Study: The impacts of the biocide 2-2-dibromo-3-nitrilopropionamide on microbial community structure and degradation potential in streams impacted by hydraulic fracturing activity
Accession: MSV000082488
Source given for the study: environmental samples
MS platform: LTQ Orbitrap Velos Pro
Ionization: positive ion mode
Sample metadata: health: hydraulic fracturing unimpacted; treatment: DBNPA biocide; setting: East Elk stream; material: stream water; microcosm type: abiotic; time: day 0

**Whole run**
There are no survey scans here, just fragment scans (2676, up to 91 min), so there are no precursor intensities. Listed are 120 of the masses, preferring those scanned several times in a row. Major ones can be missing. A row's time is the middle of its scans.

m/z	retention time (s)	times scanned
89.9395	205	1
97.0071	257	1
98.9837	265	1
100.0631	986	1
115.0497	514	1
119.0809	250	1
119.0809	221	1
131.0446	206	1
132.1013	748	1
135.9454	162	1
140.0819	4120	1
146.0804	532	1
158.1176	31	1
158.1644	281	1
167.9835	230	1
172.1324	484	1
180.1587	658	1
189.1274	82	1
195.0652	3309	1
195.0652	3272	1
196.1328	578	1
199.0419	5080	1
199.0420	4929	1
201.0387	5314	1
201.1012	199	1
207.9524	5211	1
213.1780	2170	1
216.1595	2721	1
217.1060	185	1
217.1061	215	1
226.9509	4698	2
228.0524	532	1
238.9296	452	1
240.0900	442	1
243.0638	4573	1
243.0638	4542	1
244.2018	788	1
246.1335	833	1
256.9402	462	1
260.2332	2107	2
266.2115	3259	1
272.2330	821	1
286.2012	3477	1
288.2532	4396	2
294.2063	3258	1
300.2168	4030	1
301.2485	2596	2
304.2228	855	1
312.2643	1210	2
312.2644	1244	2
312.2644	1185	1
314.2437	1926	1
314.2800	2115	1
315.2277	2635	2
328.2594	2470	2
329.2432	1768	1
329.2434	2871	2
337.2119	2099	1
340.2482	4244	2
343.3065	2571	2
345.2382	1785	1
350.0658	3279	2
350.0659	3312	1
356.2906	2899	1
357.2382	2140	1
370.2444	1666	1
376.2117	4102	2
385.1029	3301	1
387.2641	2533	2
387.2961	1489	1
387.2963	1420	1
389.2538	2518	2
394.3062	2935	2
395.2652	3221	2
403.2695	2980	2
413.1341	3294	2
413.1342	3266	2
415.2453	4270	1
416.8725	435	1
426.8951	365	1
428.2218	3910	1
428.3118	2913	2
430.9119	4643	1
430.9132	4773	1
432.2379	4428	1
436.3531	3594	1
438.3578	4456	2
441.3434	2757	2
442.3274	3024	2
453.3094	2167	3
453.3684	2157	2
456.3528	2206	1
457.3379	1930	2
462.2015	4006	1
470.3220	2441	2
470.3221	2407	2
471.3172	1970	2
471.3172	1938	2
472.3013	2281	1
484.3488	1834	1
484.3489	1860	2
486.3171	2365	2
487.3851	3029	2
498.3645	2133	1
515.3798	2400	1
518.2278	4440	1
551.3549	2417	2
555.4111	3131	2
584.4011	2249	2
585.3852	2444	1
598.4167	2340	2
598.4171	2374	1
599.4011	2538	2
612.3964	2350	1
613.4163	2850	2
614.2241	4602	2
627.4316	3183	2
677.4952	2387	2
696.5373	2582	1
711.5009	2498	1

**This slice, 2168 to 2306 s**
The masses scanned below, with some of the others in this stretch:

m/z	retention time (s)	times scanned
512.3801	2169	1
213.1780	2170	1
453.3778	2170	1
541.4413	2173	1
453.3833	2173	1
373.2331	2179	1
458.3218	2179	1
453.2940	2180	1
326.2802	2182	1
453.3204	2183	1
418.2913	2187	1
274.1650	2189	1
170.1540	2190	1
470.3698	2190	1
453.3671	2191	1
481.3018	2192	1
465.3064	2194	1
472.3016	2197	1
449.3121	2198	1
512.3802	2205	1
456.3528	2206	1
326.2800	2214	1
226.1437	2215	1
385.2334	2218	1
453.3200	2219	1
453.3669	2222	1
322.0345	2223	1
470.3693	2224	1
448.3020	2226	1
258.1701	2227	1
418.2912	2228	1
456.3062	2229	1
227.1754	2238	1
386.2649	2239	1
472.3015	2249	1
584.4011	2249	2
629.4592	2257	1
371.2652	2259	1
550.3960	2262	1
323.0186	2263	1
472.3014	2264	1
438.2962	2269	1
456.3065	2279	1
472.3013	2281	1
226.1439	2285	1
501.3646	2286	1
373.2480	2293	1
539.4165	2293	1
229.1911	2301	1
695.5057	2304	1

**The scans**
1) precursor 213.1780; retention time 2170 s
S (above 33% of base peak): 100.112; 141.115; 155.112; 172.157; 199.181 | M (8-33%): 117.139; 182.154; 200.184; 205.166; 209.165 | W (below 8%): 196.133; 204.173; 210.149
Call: No confident formula. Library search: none.

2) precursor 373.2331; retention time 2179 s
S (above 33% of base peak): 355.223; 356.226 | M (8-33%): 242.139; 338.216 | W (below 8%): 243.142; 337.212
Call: Tentative composition C18H33N2O6+. Some main peaks are unassigned, so the spectrum may be mixed.

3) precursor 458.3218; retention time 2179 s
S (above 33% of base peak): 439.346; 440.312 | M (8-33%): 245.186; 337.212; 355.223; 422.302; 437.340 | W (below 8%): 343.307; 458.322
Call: Ion C23H44N3O6+, likely [M+H]+ of C23H43N3O6; structure open.
Fragment ions:
- 245.186 C12H25N2O3+
- 355.223 C18H31N2O5+
- 422.302 C23H40N3O4+
- 440.312 C23H42N3O5+
- 458.322 C23H44N3O6+ precursor

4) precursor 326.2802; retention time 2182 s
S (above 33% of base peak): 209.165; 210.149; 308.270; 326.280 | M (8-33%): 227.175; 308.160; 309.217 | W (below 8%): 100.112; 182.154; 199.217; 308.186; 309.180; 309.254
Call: Composition C18H36N3O2+; not identified further.
Ranked candidates for C18H35N3O2 [M+H]+:
- O=C1CCCCC(=O)NCCCCCCNCCCCCCN1 (in silico), p=14%
- something else, p=86%
Fragment ions:
- 100.112 C6H14N+
- 182.154 C11H20NO+
- 199.217 C12H27N2+
- 209.165 C12H21N2O+
- 210.149 C12H20NO2+
- 227.175 C12H23N2O2+
- 308.270 C18H34N3O+
- 309.254 C18H33N2O2+
- 326.280 C18H36N3O2+ precursor

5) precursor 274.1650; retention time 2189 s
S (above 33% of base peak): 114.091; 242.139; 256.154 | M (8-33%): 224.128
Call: Ion C13H24NO5+, likely [M+H]+ of C13H23NO5; structure open.
Ranked candidates for C13H23NO5 [M+H]+:
- O=C(O)CCCCCNC(=O)CCCCCC(=O)O (in silico), p=11%
- 6-[(6-methoxy-6-oxohexyl)amino]-6-oxohexanoic acid, COC(=O)CCCCCNC(=O)CCCCC(=O)O, p=10%
- something else, p=79%
Fragment ions:
- 114.091 C6H12NO+
- 224.128 C12H18NO3+
- 242.139 C12H20NO4+
- 256.154 C13H22NO4+

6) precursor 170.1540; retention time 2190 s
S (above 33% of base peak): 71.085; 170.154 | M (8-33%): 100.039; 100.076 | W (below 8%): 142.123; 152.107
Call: Ion C10H20NO+, likely [M+H]+ of C10H19NO; structure open.
Fragment ions:
- 71.085 C5H11+
- 100.076 C5H10NO+
- 142.123 C8H16NO+
- 170.154 C10H20NO+ precursor

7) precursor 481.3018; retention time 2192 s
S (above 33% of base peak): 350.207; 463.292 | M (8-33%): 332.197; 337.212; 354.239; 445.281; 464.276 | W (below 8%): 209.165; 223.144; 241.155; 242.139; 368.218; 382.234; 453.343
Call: Ion C24H41N4O6+, likely [M+H]+ of C24H40N4O6; structure open.
Fragment ions:
- 209.165 C12H21N2O+
- 223.144 C12H19N2O2+
- 241.155 C12H21N2O3+
- 242.139 C12H20NO4+
- 332.197 C18H26N3O3+
- 337.212 C18H29N2O4+
- 350.207 C18H28N3O4+
- 354.239 C18H32N3O4+
- 368.218 C18H30N3O5+
- 382.234 C19H32N3O5+
- 445.281 C24H37N4O4+
- 463.292 C24H39N4O5+
- 464.276 C24H38N3O6+

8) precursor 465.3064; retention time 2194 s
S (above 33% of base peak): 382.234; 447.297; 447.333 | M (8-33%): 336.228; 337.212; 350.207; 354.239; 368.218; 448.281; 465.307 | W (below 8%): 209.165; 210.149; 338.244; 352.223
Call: Ion C24H41N4O5+, likely [M+H]+ of C24H40N4O5; structure open.
Fragment ions:
- 209.165 C12H21N2O+
- 210.149 C12H20NO2+
- 336.228 C18H30N3O3+
- 337.212 C18H29N2O4+
- 338.244 C18H32N3O3+
- 350.207 C18H28N3O4+
- 352.223 C18H30N3O4+
- 354.239 C18H32N3O4+
- 368.218 C18H30N3O5+
- 382.234 C19H32N3O5+
- 447.297 C24H39N4O4+
- 448.281 C24H38N3O5+
- 465.307 C24H41N4O5+ precursor

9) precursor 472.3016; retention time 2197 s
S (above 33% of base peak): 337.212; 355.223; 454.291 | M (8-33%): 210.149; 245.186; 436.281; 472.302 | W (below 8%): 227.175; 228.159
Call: Mass differences fit H2O to 454.291, 2 H2O to 436.281. Formula candidates: C23H42N3O7+, score 0.57. The first would be C23H41N3O7 as [M+H]+. Under C23H42N3O7+: peaks explained: 454.291 C23H40N3O6+, 436.281 C23H38N3O5+, 355.223 C18H31N2O5+, 337.212 C18H29N2O4+, 245.186 C12H25N2O3+, 228.159 C12H22NO3+, 227.175 C12H23N2O2+, 210.149 C12H20NO2+. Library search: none.

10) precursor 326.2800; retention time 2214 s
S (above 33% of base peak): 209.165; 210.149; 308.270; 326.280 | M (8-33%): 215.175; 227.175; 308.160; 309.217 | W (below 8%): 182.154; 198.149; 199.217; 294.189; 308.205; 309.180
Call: Composition C18H36N3O2+; not identified further.
Ranked candidates for C18H35N3O2 [M+H]+:
- O=C1CCCCC(=O)NCCCCCCNCCCCCCN1 (in silico), p=14%
- something else, p=86%
Fragment ions:
- 182.154 C11H20NO+
- 198.149 C11H20NO2+
- 199.217 C12H27N2+
- 209.165 C12H21N2O+
- 210.149 C12H20NO2+
- 215.175 C11H23N2O2+
- 227.175 C12H23N2O2+
- 308.270 C18H34N3O+
- 326.280 C18H36N3O2+ precursor

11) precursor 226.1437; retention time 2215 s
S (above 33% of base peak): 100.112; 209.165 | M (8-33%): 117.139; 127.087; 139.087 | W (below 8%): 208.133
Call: Ion C12H20NO3+, likely [M+H]+ of C12H19NO3; structure open. Some main peaks are unassigned, so the spectrum may be mixed.

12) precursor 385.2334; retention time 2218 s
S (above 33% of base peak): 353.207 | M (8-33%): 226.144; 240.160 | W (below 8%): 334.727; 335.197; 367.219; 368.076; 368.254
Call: Ion C19H33N2O6+, likely [M+H]+ of C19H32N2O6; structure open.
Fragment ions:
- 226.144 C12H20NO3+
- 240.160 C13H22NO3+
- 335.197 C18H27N2O4+
- 353.207 C18H29N2O5+

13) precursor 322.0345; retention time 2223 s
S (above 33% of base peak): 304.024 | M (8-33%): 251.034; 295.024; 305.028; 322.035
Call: Mass differences fit H2O to 304.024, HCN to 295.024. Formula candidates: C9H12N3O8S+, score 0.17. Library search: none.

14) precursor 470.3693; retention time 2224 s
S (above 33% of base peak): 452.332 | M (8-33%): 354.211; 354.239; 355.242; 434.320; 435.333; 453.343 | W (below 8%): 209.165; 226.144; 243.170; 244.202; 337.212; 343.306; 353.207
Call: Tentative composition C24H48N5O4+. Another ion of the same compound would help confirm this.

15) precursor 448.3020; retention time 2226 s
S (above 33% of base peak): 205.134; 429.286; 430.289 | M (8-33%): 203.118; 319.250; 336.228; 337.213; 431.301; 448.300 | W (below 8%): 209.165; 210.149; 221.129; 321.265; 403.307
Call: Formula candidates: C21H42N3O7+, score 0.18. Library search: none.

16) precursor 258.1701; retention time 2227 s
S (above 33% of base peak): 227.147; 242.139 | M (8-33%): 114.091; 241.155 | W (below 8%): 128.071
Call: Tentative composition C13H24NO4+. The call may need more than this one scan.
Fragment ions:
- 114.091 C6H12NO+
- 128.071 C6H10NO2+
- 242.139 C12H20NO4+

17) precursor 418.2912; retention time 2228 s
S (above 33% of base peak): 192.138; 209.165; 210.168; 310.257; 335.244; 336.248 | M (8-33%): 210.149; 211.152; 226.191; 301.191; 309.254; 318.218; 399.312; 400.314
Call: Formula candidates: C20H40N3O6+, score 0.11. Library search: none.

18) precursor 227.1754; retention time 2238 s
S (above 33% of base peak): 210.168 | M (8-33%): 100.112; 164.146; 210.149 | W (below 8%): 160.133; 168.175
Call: Tentative composition C12H23N2O2+. The call may need more than this one scan. Some main peaks are unassigned, so the spectrum may be mixed.

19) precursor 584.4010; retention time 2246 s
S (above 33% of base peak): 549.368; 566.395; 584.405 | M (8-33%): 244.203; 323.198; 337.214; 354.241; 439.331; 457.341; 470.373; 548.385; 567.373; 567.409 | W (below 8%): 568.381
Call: Ion C29H54N5O7+, likely [M+H]+ of C29H53N5O7; structure open. Class: Fatty Acyls.
Fragment ions:
- 323.198 C17H27N2O4+
- 337.214 C18H29N2O4+
- 470.373 C24H48N5O4+
- 549.368 C29H49N4O6+
- 566.395 C29H52N5O6+
- 567.373 C29H51N4O7+
- 584.405 C29H54N5O7+ precursor

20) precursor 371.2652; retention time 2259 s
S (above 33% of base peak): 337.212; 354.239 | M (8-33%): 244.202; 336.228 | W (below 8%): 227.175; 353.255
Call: Tentatively N'-[6-[(6-amino-6-oxohexanoyl)amino]hexyl]hexanediamide, NC(=O)CCCCC(=O)NCCCCCCNC(=O)CCCCC(N)=O or a related isomer (C18H34N4O4, [M+H]+).
Ranked candidates for C18H34N4O4 [M+H]+:
- N'-[6-[(6-amino-6-oxohexanoyl)amino]hexyl]hexanediamide, NC(=O)CCCCC(=O)NCCCCCCNC(=O)CCCCC(N)=O, p=23%
- something else, p=77%
Fragment ions:
- 227.175 C12H23N2O2+
- 244.202 C12H26N3O2+
- 336.228 C18H30N3O3+
- 353.255 C18H33N4O3+
- 354.239 C18H32N3O4+

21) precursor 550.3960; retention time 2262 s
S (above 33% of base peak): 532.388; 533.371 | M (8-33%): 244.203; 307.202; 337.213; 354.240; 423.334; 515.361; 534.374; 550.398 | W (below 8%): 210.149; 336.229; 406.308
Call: Ion C29H52N5O5+, likely [M+H]+ of C29H51N5O5; structure open.
Fragment ions:
- 210.149 C12H20NO2+
- 244.203 C12H26N3O2+
- 307.202 C17H27N2O3+
- 336.229 C18H30N3O3+
- 337.213 C18H29N2O4+
- 354.240 C18H32N3O4+
- 406.308 C23H40N3O3+
- 515.361 C29H47N4O4+
- 532.388 C29H50N5O4+
- 533.371 C29H49N4O5+
- 550.398 C29H52N5O5+ precursor

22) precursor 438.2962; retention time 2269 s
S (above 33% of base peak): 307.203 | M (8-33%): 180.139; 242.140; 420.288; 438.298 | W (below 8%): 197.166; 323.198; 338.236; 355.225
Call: Tentative composition C23H40N3O5+.
Fragment ions:
- 180.139 C11H18NO+
- 197.166 C11H21N2O+
- 242.140 C12H20NO4+
- 307.203 C17H27N2O3+
- 323.198 C17H27N2O4+
- 420.288 C23H38N3O4+
- 438.298 C23H40N3O5+ precursor

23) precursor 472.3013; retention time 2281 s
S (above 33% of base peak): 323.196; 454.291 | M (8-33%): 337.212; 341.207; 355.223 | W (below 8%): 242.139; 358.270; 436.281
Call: Mass differences fit H2O to 454.291. Formula candidates: C23H42N3O7+, score 0.62. The first would be C23H41N3O7 as [M+H]+. Under C23H42N3O7+: fragments: 454.291 C23H40N3O6+, 436.281 C23H38N3O5+, 358.270 C18H36N3O4+, 355.223 C18H31N2O5+, 341.207 C17H29N2O5+, 337.212 C18H29N2O4+, 323.196 C17H27N2O4+, 242.139 C12H20NO4+. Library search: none.

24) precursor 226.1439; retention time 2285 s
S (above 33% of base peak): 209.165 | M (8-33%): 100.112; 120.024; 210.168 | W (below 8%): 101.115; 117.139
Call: Fragments with one fitting formula: 117.139 C6H17N2+, 100.112 C6H14N+. No confident formula. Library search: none.

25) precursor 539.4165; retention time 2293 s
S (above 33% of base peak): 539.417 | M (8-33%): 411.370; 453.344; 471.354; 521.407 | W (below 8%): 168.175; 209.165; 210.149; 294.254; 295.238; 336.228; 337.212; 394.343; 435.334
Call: Ion C29H55N4O5+, likely [M+H]+ of C29H54N4O5; structure open.
Fragment ions:
- 168.175 C11H22N+
- 209.165 C12H21N2O+
- 210.149 C12H20NO2+
- 294.254 C17H32N3O+
- 295.238 C17H31N2O2+
- 336.228 C18H30N3O3+
- 337.212 C18H29N2O4+
- 394.343 C23H44N3O2+
- 411.370 C23H47N4O2+
- 435.334 C24H43N4O3+
- 453.344 C24H45N4O4+
- 471.354 C24H47N4O5+
- 521.407 C29H53N4O4+
- 539.417 C29H55N4O5+ precursor

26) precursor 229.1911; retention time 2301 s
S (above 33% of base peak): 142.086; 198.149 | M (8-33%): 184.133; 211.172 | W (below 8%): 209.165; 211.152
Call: Tentative composition C12H25N2O2+.
Fragment ions:
- 142.086 C7H12NO2+
- 184.133 C10H18NO2+
- 198.149 C11H20NO2+

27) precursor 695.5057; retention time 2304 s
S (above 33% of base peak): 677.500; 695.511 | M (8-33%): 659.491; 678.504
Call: Tentative composition C36H67N6O7+.
Fragment ions:
- 677.500 C36H65N6O6+
- 695.511 C36H67N6O7+ precursor

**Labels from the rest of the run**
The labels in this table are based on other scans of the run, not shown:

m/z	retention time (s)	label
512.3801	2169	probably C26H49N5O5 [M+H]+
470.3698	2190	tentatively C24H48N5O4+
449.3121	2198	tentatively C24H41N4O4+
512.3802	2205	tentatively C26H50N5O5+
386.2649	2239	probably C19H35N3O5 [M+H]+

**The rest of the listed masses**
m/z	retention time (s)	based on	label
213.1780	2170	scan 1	unlabelled
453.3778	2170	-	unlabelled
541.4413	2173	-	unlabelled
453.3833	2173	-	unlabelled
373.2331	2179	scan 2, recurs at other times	tentatively C18H33N2O6+ (the spectrum may be mixed) (perhaps background, or a peak's tail)
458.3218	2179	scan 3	probably C23H43N3O6 [M+H]+
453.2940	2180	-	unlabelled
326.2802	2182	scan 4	C18H36N3O2+
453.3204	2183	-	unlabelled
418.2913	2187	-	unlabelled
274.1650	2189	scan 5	probably C13H23NO5 [M+H]+
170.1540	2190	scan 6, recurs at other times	probably C10H19NO [M+H]+ (perhaps background, or a peak's tail)
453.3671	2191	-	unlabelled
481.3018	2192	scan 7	probably C24H40N4O6 [M+H]+
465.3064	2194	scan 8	probably C24H40N4O5 [M+H]+
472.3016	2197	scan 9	unlabelled
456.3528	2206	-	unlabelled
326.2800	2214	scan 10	C18H36N3O2+
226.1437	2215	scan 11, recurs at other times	probably C12H19NO3 [M+H]+ (the spectrum may be mixed) (perhaps background, or a peak's tail)
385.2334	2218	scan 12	probably C19H32N2O6 [M+H]+
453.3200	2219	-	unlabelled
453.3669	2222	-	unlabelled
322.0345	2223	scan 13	unlabelled
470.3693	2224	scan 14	tentatively C24H48N5O4+
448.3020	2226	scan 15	unlabelled
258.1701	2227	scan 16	tentatively C13H24NO4+
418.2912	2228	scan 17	unlabelled
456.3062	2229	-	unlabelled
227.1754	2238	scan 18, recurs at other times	tentatively C12H23N2O2+ (the spectrum may be mixed) (perhaps background, or a peak's tail)
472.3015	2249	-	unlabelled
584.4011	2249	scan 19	probably C29H53N5O7 [M+H]+
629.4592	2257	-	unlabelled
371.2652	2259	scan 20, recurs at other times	tentatively N'-[6-[(6-amino-6-oxohexanoyl)amino]hexyl]hexanediamide or an isomer, C18H34N4O4 [M+H]+, usually a lab contaminant (perhaps background, or a peak's tail)
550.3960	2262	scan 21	probably C29H51N5O5 [M+H]+
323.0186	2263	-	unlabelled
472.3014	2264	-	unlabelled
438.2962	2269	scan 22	tentatively C23H40N3O5+
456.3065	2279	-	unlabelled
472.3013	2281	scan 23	unlabelled
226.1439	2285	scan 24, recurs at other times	unlabelled (perhaps background, or a peak's tail)
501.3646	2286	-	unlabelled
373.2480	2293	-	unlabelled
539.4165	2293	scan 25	probably C29H54N4O5 [M+H]+
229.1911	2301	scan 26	tentatively C12H25N2O2+
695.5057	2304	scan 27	tentatively C36H67N6O7+